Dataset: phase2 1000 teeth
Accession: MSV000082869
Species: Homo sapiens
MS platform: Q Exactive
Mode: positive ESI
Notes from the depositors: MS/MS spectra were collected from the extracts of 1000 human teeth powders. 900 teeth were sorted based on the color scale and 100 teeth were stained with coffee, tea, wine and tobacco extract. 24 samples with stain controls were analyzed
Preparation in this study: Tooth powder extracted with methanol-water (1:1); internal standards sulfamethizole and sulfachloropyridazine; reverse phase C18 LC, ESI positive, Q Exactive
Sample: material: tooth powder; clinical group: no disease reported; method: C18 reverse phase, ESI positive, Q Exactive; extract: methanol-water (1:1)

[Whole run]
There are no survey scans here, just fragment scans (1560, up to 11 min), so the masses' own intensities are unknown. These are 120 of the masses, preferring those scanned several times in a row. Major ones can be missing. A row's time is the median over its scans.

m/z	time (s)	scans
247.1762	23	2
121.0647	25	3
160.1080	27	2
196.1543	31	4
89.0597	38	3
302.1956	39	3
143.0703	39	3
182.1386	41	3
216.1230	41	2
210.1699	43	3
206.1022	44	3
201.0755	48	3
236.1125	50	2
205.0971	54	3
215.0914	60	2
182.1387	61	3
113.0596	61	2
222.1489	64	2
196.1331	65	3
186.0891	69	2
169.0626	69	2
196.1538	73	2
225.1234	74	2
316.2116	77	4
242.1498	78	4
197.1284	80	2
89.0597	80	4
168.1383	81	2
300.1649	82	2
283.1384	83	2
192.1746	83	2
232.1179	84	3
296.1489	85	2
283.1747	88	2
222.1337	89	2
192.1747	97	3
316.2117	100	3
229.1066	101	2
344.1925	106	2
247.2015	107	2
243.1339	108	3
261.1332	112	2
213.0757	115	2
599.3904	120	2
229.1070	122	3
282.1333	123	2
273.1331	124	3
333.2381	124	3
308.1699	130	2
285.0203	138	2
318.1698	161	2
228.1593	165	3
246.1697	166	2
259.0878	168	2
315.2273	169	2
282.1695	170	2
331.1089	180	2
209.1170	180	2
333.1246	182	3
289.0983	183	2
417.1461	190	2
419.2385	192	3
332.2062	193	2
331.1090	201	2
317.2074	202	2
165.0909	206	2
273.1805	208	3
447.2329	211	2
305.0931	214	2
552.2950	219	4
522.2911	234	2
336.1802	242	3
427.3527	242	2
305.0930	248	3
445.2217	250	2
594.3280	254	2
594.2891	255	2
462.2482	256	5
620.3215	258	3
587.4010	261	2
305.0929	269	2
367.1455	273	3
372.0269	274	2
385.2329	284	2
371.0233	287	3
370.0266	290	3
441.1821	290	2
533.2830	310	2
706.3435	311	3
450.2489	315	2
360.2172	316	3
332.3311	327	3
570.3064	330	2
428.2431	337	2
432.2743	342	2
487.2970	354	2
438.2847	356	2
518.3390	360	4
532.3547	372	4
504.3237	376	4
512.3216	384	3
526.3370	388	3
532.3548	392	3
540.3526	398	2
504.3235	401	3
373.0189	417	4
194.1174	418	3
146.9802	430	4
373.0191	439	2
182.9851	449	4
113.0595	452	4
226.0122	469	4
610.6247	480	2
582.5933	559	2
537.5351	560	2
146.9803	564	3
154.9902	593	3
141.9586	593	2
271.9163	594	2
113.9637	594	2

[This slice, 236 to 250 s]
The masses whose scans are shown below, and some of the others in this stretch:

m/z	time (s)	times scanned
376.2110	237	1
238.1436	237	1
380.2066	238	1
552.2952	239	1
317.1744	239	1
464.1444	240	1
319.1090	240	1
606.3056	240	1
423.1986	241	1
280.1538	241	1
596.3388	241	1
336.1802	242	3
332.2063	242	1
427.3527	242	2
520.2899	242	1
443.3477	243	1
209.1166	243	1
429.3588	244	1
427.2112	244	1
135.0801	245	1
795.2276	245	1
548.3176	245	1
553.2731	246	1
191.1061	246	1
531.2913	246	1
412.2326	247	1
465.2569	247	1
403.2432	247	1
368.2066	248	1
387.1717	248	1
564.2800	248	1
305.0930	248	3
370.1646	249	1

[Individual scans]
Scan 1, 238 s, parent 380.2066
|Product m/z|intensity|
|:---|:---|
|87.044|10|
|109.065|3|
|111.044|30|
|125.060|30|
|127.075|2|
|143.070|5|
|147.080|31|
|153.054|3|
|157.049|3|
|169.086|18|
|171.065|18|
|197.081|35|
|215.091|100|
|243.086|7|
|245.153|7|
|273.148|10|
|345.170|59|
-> Ion formula C20H30NO6+; adduct and structure open. (p = 0.99).
Assigned peaks: 345.170 = C20H25O5+ loss of H2O + NH3; 273.148 = C17H21O3+ loss of C3H9NO3; 245.153 = C16H21O2+ loss of C4H9NO4; 243.086 = C11H15O6+ loss of C9H15N; 215.091 = C10H15O5+ loss of C10H15NO; 197.081 = C10H13O4+ loss of C10H17NO2; 171.065 = C8H11O4+; 169.086 = C9H13O3+; 147.080 = C10H11O+; 143.070 = C7H11O3+; 125.060 = C7H9O2+; 111.044 = C6H7O2+; 87.044 = C4H7O2+

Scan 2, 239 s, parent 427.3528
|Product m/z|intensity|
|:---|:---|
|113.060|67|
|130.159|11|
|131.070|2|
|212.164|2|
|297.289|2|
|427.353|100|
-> Tentative composition C24H47N2O4+. (p = 0.80).
Assigned peaks: 427.353 = C24H47N2O4+ precursor; 130.159 = C8H20N+; 113.060 = C6H9O2+

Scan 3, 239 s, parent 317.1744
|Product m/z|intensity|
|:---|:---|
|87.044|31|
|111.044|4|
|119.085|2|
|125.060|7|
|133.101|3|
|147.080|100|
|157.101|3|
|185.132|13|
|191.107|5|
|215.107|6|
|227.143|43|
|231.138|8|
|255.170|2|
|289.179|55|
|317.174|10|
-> Ion formula C19H25O4+; adduct and structure open. (p = 1.00).
Assigned peaks: 317.174 = C19H25O4+ precursor; 289.179 = C18H25O3+ loss of CO; 231.138 = C15H19O2+ loss of C4H6O2; 227.143 = C16H19O+ loss of C3H6O3; 215.107 = C14H15O2+ loss of C5H10O2; 191.107 = C12H15O2+ loss of C7H10O2; 185.132 = C14H17+ loss of C5H8O4; 147.080 = C10H11O+ loss of C9H14O3; 125.060 = C7H9O2+ loss of C12H16O2; 111.044 = C6H7O2+; 87.044 = C4H7O2+

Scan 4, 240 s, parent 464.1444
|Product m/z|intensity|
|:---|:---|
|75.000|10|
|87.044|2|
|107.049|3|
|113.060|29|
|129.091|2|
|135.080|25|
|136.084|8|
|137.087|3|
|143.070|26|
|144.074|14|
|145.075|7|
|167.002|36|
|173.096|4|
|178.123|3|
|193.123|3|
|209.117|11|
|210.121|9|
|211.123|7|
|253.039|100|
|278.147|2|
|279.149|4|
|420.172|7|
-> Low-mass fragments fit 143.070 C7H11O3+, 135.080 C9H11O+, 113.060 C6H9O2+.

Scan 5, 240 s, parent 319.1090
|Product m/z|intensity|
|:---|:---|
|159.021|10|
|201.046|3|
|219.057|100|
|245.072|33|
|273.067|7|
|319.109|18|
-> Candidate ion formulas, none certain: C17H20O4P+ 0.85. The first would be C17H19O4P as [M+H]+. Under C17H20O4P+: peaks explained: 273.067 C15H14O3P+, 159.021 C6H8O3P+.

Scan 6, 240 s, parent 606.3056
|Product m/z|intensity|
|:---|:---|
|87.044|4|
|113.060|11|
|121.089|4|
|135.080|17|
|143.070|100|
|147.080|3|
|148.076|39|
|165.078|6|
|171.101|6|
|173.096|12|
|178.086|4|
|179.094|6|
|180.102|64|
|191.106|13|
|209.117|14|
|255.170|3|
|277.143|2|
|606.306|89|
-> Candidate ion formulas, none certain: C35H44NO8+ 0.52. The first would be C35H43NO8 as [M+H]+. Under C35H44NO8+: assigned product ions: 209.117 C12H17O3+, 191.106 C12H15O2+, 180.102 C10H14NO2+, 173.096 C12H13O+, 171.101 C9H15O3+, 148.076 C9H10NO+, 143.070 C7H11O3+, 135.080 C9H11O+, 113.060 C6H9O2+, 87.044 C4H7O2+.

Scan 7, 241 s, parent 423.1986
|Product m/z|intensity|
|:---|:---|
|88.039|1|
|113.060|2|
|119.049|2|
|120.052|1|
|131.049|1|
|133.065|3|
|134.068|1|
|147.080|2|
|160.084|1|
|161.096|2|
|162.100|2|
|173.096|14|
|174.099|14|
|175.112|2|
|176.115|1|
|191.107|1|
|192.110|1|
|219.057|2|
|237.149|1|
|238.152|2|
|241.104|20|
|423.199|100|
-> Low-mass fragments fit 113.060 C6H9O2+, 88.039 C3H6NO2+.

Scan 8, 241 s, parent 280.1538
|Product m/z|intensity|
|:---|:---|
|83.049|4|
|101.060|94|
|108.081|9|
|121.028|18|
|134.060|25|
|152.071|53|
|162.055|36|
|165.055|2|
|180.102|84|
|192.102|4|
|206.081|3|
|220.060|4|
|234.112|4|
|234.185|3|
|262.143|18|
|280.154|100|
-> Ion formula C15H22NO4+; adduct and structure open. (p = 0.99). Likely class: Benzene and substituted derivatives.
Assigned peaks: 280.154 = C15H22NO4+ precursor; 262.143 = C15H20NO3+ loss of H2O; 234.112 = C13H16NO3+ loss of C2H6O; 192.102 = C11H14NO2+ loss of C4H8O2; 180.102 = C10H14NO2+ loss of C5H8O2; 162.055 = C9H8NO2+ loss of C6H14O2; 152.071 = C8H10NO2+ loss of C7H12O2; 134.060 = C8H8NO+ loss of C7H14O3; 121.028 = C7H5O2+ loss of C8H17NO2; 108.081 = C7H10N+ loss of C8H12O4; 101.060 = C5H9O2+ loss of C10H13NO2

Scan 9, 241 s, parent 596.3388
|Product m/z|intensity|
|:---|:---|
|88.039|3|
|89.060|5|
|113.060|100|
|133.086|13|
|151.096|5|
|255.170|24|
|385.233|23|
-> Low-mass fragments fit 133.086 C6H13O3+, 113.060 C6H9O2+, 89.060 C4H9O2+. Candidate ion formulas, none certain: C26H50N3O12+ 0.09.

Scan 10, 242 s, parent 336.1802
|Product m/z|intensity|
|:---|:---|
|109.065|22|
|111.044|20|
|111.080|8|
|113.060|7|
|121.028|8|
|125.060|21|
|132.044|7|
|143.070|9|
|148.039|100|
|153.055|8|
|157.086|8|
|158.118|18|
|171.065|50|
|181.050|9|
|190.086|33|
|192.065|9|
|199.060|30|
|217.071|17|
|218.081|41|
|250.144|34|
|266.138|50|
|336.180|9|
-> Tentative composition C18H26NO5+. (p = 0.77).
Assigned peaks: 336.180 = C18H26NO5+ precursor; 266.138 = C14H20NO4+ loss of C4H6O; 250.144 = C14H20NO3+ loss of C4H6O2; 218.081 = C12H12NO3+ loss of C6H14O2; 199.060 = C9H11O5+ loss of C9H15N; 192.065 = C10H10NO3+ loss of C8H16O2; 190.086 = C11H12NO2+ loss of C7H14O3; 181.050 = C9H9O4+ loss of C9H17NO; 171.065 = C8H11O4+ loss of C10H15NO; 158.118 = C8H16NO2+ loss of C10H10O3; 157.086 = C8H13O3+ loss of C10H13NO2; 153.055 = C8H9O3+ loss of C10H17NO2; 148.039 = C8H6NO2+ loss of C10H20O3; 143.070 = C7H11O3+ loss of C11H15NO2; 132.044 = C8H6NO+; 125.060 = C7H9O2+; 121.028 = C7H5O2+; 113.060 = C6H9O2+; 111.080 = C7H11O+; 111.044 = C6H7O2+; 109.065 = C7H9O+

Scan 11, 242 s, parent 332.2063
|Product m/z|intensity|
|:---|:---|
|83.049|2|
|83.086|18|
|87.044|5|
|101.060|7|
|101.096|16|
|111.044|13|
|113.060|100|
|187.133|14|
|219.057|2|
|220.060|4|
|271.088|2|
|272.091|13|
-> Tentative composition C16H30NO6+. (p = 0.63).
Assigned peaks: 187.133 = C10H19O3+ loss of C6H11NO3; 113.060 = C6H9O2+; 111.044 = C6H7O2+; 101.096 = C6H13O+; 101.060 = C5H9O2+; 87.044 = C4H7O2+; 83.086 = C6H11+

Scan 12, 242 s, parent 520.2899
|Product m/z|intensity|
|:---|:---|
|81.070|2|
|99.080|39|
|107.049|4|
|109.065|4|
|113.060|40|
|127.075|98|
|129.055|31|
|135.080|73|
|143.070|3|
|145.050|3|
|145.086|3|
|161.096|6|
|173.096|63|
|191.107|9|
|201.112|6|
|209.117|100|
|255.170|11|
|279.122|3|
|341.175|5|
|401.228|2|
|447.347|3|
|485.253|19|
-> Ion C28H42NO8+, likely [M+NH4]+ of C28H38O8; structure open. (p = 0.99). Likely class: Benzene and substituted derivatives.
Assigned peaks: 485.253 = C28H37O7+ loss of H2O + NH3; 341.175 = C21H25O4+ loss of C7H17NO4; 209.117 = C12H17O3+; 201.112 = C10H17O4+; 191.107 = C12H15O2+; 173.096 = C12H13O+; 161.096 = C11H13O+; 135.080 = C9H11O+; 129.055 = C6H9O3+; 127.075 = C7H11O2+; 113.060 = C6H9O2+; 107.049 = C7H7O+; 99.080 = C6H11O+

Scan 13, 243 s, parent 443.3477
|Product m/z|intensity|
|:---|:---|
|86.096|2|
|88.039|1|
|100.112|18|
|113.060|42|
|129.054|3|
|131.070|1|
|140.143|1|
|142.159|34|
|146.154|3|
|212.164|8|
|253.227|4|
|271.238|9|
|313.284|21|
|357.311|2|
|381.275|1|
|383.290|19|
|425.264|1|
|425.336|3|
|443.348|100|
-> Ion formula C24H47N2O5+; adduct and structure open. (p = 0.94).
Assigned peaks: 443.348 = C24H47N2O5+ precursor; 425.336 = C24H45N2O4+ loss of H2O; 383.290 = C21H39N2O4+ loss of C3H8O; 357.311 = C20H41N2O3+ loss of C4H6O2; 313.284 = C18H37N2O2+ loss of C6H10O3; 271.238 = C15H31N2O2+ loss of C9H16O3; 253.227 = C15H29N2O+ loss of C9H18O4; 212.164 = C12H22NO2+; 146.154 = C8H20NO+; 142.159 = C9H20N+; 129.054 = C6H9O3+; 113.060 = C6H9O2+; 100.112 = C6H14N+; 86.096 = C5H12N+

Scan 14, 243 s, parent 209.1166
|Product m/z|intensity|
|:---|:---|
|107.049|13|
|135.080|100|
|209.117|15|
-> Ion formula C12H17O3+; adduct and structure open. (p = 0.99).
Assigned peaks: 209.117 = C12H17O3+ precursor; 135.080 = C9H11O+ loss of C3H6O2; 107.049 = C7H7O+ loss of C5H10O2

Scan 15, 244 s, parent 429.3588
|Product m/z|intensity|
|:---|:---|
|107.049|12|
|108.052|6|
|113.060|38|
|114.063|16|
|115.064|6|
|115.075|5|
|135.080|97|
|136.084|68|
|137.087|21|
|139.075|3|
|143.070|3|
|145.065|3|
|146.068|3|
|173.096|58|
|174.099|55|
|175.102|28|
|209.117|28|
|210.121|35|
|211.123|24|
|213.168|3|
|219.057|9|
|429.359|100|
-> Low-mass fragments fit 135.080 C9H11O+, 115.075 C6H11O2+, 113.060 C6H9O2+, 107.049 C7H7O+.

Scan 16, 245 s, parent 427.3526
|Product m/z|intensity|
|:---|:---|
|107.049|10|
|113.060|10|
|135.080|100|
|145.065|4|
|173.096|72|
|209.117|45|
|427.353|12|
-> Tentative composition C24H47N2O4+. A better scan would help confirm this. (p = 0.78).
Assigned peaks: 427.353 = C24H47N2O4+ precursor; 209.117 = C12H17O3+; 173.096 = C12H13O+; 135.080 = C9H11O+; 113.060 = C6H9O2+; 107.049 = C7H7O+

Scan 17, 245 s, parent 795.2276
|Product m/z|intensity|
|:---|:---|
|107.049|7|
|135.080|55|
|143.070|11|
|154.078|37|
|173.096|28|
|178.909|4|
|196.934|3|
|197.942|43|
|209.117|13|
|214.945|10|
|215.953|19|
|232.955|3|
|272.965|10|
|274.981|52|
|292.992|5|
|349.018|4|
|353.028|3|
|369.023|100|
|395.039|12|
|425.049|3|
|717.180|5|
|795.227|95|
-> Low-mass fragments fit 143.070 C7H11O3+, 135.080 C9H11O+, 107.049 C7H7O+.

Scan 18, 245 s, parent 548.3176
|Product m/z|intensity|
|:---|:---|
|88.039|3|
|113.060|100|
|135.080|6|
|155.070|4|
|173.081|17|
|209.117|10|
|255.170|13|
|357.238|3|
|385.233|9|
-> Low-mass fragments fit 135.080 C9H11O+, 113.060 C6H9O2+. Candidate ion formulas, none certain: C25H46N3O10+ 0.24.

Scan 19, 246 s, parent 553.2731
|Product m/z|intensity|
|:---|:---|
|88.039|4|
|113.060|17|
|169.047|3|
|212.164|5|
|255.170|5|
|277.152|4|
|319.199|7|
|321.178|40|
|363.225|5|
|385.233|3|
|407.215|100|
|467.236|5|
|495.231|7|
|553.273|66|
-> Precursor loses C6H10O4 to 407.215. Low-mass fragments fit 113.060 C6H9O2+.

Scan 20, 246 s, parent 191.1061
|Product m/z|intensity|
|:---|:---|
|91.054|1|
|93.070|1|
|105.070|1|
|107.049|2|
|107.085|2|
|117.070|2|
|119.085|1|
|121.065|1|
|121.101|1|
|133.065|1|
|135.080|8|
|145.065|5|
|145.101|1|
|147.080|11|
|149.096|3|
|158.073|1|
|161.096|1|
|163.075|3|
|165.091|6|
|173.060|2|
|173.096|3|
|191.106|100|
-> Ion formula C12H15O2+; adduct and structure open. (p = 0.97).
Assigned peaks: 191.106 = C12H15O2+ precursor; 173.096 = C12H13O+ loss of H2O; 165.091 = C10H13O2+ loss of C2H2; 163.075 = C10H11O2+ loss of C2H4; 161.096 = C11H13O+ loss of CH2O; 149.096 = C10H13O+ loss of C2H2O; 147.080 = C10H11O+ loss of C2H4O; 145.101 = C11H13+ loss of CH2O2; 145.065 = C10H9O+ loss of C2H6O; 135.080 = C9H11O+ loss of C3H4O; 133.065 = C9H9O+ loss of C3H6O; 121.101 = C9H13+ loss of C3H2O2; 121.065 = C8H9O+ loss of C4H6O; 119.085 = C9H11+ loss of C3H4O2; 117.070 = C9H9+ loss of C3H6O2; 107.085 = C8H11+ loss of C4H4O2; 107.049 = C7H7O+ loss of C5H8O; 105.070 = C8H9+ loss of C4H6O2; 93.070 = C7H9+ loss of C5H6O2; 91.054 = C7H7+ loss of C5H8O2

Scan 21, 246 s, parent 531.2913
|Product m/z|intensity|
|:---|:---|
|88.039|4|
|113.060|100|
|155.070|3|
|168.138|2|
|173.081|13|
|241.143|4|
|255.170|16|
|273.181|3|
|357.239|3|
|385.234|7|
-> Candidate ion formulas, none certain: C25H43N2O10+ 0.56. Under C25H43N2O10+: peaks explained: 385.234 C19H33N2O6+, 255.170 C13H23N2O3+, 241.143 C13H21O4+, 173.081 C8H13O4+, 113.060 C6H9O2+, 88.039 C3H6NO2+.

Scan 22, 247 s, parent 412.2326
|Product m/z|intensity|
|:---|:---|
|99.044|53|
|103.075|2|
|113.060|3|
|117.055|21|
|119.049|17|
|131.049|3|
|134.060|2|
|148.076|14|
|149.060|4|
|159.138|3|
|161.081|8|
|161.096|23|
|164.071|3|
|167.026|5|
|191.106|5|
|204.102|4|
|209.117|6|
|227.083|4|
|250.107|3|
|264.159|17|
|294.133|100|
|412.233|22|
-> Tentative composition C21H34NO7+. (p = 0.66).
Assigned peaks: 412.233 = C21H34NO7+ precursor; 294.133 = C15H20NO5+ loss of C6H14O2; 264.159 = C15H22NO3+ loss of C6H12O4; 209.117 = C12H17O3+; 191.106 = C12H15O2+; 161.096 = C11H13O+; 161.081 = C7H13O4+; 148.076 = C9H10NO+; 119.049 = C8H7O+; 117.055 = C5H9O3+; 99.044 = C5H7O2+

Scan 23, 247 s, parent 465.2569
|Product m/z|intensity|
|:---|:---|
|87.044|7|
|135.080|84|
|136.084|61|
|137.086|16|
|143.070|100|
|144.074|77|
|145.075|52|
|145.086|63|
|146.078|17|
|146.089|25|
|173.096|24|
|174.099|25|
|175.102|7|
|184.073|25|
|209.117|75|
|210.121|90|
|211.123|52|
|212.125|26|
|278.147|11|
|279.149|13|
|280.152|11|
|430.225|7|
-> Low-mass fragments fit 145.086 C7H13O3+, 143.070 C7H11O3+, 135.080 C9H11O+, 87.044 C4H7O2+.

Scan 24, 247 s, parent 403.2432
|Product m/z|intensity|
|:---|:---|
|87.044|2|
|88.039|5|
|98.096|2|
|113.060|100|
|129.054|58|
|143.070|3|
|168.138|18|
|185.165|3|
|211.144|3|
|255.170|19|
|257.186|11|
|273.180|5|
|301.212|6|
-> Ion C19H35N2O7+, likely [M+H]+ of C19H34N2O7; structure open. (p = 0.98). Likely class: Carboxylic acids and derivatives.
Assigned peaks: 301.212 = C15H29N2O4+ loss of C4H6O3; 273.180 = C13H25N2O4+ loss of C6H10O3; 257.186 = C13H25N2O3+ loss of C6H10O4; 255.170 = C13H23N2O3+ loss of C6H12O4; 168.138 = C10H18NO+; 129.054 = C6H9O3+; 113.060 = C6H9O2+; 88.039 = C3H6NO2+

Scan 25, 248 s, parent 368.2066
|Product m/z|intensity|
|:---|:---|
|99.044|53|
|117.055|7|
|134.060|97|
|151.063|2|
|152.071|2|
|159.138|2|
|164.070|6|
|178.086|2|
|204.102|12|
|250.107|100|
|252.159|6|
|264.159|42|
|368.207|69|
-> Ion formula C19H30NO6+; adduct and structure open. (p = 0.98). Likely class: Benzene and substituted derivatives.
Assigned peaks: 368.207 = C19H30NO6+ precursor; 264.159 = C15H22NO3+ loss of C4H8O3; 252.159 = C14H22NO3+ loss of C5H8O3; 250.107 = C13H16NO4+ loss of C6H14O2; 204.102 = C12H14NO2+ loss of C7H16O4; 164.070 = C9H10NO2+; 134.060 = C8H8NO+; 117.055 = C5H9O3+; 99.044 = C5H7O2+

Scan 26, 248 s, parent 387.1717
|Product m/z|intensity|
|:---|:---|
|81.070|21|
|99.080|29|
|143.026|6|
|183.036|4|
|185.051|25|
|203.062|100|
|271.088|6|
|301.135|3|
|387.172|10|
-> Tentative composition C22H28O4P+. This ion alone may not settle the call. (p = 0.83).
Assigned peaks: 387.172 = C22H28O4P+ precursor; 99.080 = C6H11O+; 81.070 = C6H9+

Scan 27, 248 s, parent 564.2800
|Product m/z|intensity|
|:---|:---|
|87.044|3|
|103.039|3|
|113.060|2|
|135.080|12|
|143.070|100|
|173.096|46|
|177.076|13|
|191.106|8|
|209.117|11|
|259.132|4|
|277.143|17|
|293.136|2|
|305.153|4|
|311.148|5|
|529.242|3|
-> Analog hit: {(Propane-2,2-diyl)bis[(4,1-phenylene)oxy]-2-hydroxypropane-3,1-diyl} bis(2-methylprop-2-enoate) | C=C(C)C(=O)OCC(O)COc1ccc(C(C)(C)c2ccc(OCC(O)COC(=O)C(=C)C)cc2)cc1 | [M+NH4]+ | delta +34.0055 | +H2O2. Likely C29H38O10, observed as [M+NH4]+. Treat the relationship as a lead only.
Assigned peaks: 529.242 = C29H37O9+ loss of H2O + NH3; 311.148 = C16H23O6+; 305.153 = C21H21O2+; 277.143 = C16H21O4+; 259.132 = C16H19O3+; 209.117 = C12H17O3+; 191.106 = C12H15O2+; 177.076 = C7H13O5+; 173.096 = C12H13O+; 143.070 = C7H11O3+; 135.080 = C9H11O+; 103.039 = C4H7O3+; 87.044 = C4H7O2+

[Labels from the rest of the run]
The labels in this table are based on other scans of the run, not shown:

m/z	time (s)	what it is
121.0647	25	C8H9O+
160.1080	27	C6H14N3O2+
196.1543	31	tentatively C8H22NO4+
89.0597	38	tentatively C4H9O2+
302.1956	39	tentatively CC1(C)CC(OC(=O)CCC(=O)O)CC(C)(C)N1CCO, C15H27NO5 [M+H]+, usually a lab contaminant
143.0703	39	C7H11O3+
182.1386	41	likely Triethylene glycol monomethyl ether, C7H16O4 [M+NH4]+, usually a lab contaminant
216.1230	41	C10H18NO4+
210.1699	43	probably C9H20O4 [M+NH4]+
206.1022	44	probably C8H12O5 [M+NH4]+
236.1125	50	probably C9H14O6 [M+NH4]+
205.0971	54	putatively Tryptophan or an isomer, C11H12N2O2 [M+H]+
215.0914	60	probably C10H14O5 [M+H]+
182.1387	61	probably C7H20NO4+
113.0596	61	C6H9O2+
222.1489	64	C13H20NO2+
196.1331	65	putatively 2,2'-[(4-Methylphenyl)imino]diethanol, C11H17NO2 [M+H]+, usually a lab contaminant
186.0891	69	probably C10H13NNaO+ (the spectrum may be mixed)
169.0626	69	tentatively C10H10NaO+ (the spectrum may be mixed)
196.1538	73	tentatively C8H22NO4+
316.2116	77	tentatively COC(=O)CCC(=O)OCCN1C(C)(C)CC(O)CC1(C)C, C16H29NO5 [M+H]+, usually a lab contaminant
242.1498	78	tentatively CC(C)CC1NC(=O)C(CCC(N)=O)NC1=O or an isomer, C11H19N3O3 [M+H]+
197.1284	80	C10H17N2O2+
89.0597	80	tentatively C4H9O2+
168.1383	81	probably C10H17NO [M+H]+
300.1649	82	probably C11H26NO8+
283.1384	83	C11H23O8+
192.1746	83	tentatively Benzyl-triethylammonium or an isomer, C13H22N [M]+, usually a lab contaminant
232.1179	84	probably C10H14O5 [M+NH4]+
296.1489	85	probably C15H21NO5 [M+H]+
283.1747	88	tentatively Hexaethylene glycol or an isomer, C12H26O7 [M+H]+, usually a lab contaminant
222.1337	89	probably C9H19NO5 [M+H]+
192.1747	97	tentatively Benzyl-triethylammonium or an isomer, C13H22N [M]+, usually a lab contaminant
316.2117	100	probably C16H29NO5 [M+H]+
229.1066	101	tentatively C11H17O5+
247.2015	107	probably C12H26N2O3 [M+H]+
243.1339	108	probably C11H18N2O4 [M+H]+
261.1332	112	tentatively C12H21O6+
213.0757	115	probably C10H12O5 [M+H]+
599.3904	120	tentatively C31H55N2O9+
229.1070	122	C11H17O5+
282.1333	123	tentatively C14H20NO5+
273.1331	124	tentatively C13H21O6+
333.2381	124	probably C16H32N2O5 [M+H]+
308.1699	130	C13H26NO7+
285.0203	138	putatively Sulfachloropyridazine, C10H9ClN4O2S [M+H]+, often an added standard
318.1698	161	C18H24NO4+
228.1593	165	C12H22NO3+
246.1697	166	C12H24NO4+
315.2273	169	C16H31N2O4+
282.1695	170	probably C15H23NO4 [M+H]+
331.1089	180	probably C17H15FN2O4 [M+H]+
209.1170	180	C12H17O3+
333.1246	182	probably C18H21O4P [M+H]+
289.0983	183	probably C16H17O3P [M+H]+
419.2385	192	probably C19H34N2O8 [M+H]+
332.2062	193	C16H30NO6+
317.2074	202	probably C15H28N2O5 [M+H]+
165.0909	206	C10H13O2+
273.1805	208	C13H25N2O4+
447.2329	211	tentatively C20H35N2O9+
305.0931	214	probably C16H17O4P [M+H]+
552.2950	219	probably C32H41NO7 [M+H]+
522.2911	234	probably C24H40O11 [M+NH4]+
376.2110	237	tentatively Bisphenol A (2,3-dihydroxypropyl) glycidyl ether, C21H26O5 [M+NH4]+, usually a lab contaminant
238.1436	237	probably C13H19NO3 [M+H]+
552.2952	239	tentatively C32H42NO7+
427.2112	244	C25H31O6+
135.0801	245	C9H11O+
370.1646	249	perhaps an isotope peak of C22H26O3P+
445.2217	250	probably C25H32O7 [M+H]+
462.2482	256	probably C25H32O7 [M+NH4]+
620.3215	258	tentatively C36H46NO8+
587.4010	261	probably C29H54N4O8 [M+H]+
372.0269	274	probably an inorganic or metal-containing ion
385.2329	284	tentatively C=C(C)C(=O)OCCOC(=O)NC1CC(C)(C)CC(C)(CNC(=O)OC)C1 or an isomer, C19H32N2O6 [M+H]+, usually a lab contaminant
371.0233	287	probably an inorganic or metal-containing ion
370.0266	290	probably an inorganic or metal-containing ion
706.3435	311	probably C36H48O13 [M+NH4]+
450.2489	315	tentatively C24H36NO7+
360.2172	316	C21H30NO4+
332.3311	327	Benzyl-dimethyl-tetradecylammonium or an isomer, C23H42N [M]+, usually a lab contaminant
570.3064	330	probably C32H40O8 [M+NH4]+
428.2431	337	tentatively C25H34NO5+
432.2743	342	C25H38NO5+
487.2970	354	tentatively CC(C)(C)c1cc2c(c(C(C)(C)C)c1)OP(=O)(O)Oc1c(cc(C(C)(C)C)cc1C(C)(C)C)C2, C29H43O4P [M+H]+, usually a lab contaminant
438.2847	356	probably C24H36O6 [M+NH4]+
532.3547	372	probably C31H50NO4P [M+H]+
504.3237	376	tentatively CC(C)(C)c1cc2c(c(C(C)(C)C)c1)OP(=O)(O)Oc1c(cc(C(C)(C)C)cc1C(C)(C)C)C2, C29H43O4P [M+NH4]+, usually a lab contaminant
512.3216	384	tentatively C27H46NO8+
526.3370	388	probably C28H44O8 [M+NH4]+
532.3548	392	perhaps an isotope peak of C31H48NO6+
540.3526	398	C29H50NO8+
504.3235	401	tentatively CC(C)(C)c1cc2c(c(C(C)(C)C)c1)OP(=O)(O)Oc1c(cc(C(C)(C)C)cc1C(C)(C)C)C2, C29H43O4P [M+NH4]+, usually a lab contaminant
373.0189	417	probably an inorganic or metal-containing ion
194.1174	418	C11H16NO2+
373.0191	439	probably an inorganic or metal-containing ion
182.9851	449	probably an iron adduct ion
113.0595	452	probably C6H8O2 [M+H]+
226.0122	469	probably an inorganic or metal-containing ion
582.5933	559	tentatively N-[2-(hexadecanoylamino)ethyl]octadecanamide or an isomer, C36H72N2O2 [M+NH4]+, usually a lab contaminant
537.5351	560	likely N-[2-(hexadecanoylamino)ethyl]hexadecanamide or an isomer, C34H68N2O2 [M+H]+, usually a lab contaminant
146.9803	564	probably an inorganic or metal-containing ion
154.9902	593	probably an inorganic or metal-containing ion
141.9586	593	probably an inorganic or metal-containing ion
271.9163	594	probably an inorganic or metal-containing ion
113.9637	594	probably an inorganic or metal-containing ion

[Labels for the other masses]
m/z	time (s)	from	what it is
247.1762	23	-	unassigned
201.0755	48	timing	probably [M+H-H2O]+ of the molecule that gives 236.1125 (C9H14O6)
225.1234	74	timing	probably [M+H-NH3]+ of the molecule that gives 242.1498 (tentatively CC(C)CC1NC(=O)C(CCC(N)=O)NC1=O or an isomer)
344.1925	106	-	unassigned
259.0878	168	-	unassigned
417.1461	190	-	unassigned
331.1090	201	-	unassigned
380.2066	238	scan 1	C20H30NO6+
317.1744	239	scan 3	C19H25O4+
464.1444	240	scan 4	unassigned
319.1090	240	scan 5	unassigned
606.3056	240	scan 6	unassigned
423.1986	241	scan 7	unassigned
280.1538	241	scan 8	C15H22NO4+
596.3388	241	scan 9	unassigned
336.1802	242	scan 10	tentatively C18H26NO5+
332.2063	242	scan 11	tentatively C16H30NO6+
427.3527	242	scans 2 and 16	tentatively C24H47N2O4+
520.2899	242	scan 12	probably C28H38O8 [M+NH4]+
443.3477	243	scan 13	C24H47N2O5+
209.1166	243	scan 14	C12H17O3+
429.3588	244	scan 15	unassigned
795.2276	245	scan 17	unassigned
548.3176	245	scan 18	unassigned
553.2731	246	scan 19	unassigned
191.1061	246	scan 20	C12H15O2+
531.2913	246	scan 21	unassigned
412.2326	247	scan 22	tentatively C21H34NO7+
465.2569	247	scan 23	unassigned
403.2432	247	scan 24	probably C19H34N2O7 [M+H]+
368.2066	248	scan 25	C19H30NO6+
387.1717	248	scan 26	tentatively C22H28O4P+
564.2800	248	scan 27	probably C29H38O10 [M+NH4]+
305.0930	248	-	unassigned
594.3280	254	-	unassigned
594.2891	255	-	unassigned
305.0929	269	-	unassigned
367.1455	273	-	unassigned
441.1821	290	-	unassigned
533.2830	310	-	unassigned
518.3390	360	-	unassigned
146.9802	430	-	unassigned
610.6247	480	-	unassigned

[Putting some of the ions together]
- At 50 s, 2 masses probably come from one molecule, C9H14O6: 236.1125 [M+NH4]+ and 201.0755 [M+H-H2O]+.
- At 78 s, 2 masses probably come from one molecule, tentatively CC(C)CC1NC(=O)C(CCC(N)=O)NC1=O or an isomer (C11H19N3O3): 242.1498 [M+H]+ and 225.1234 [M+H-NH3]+.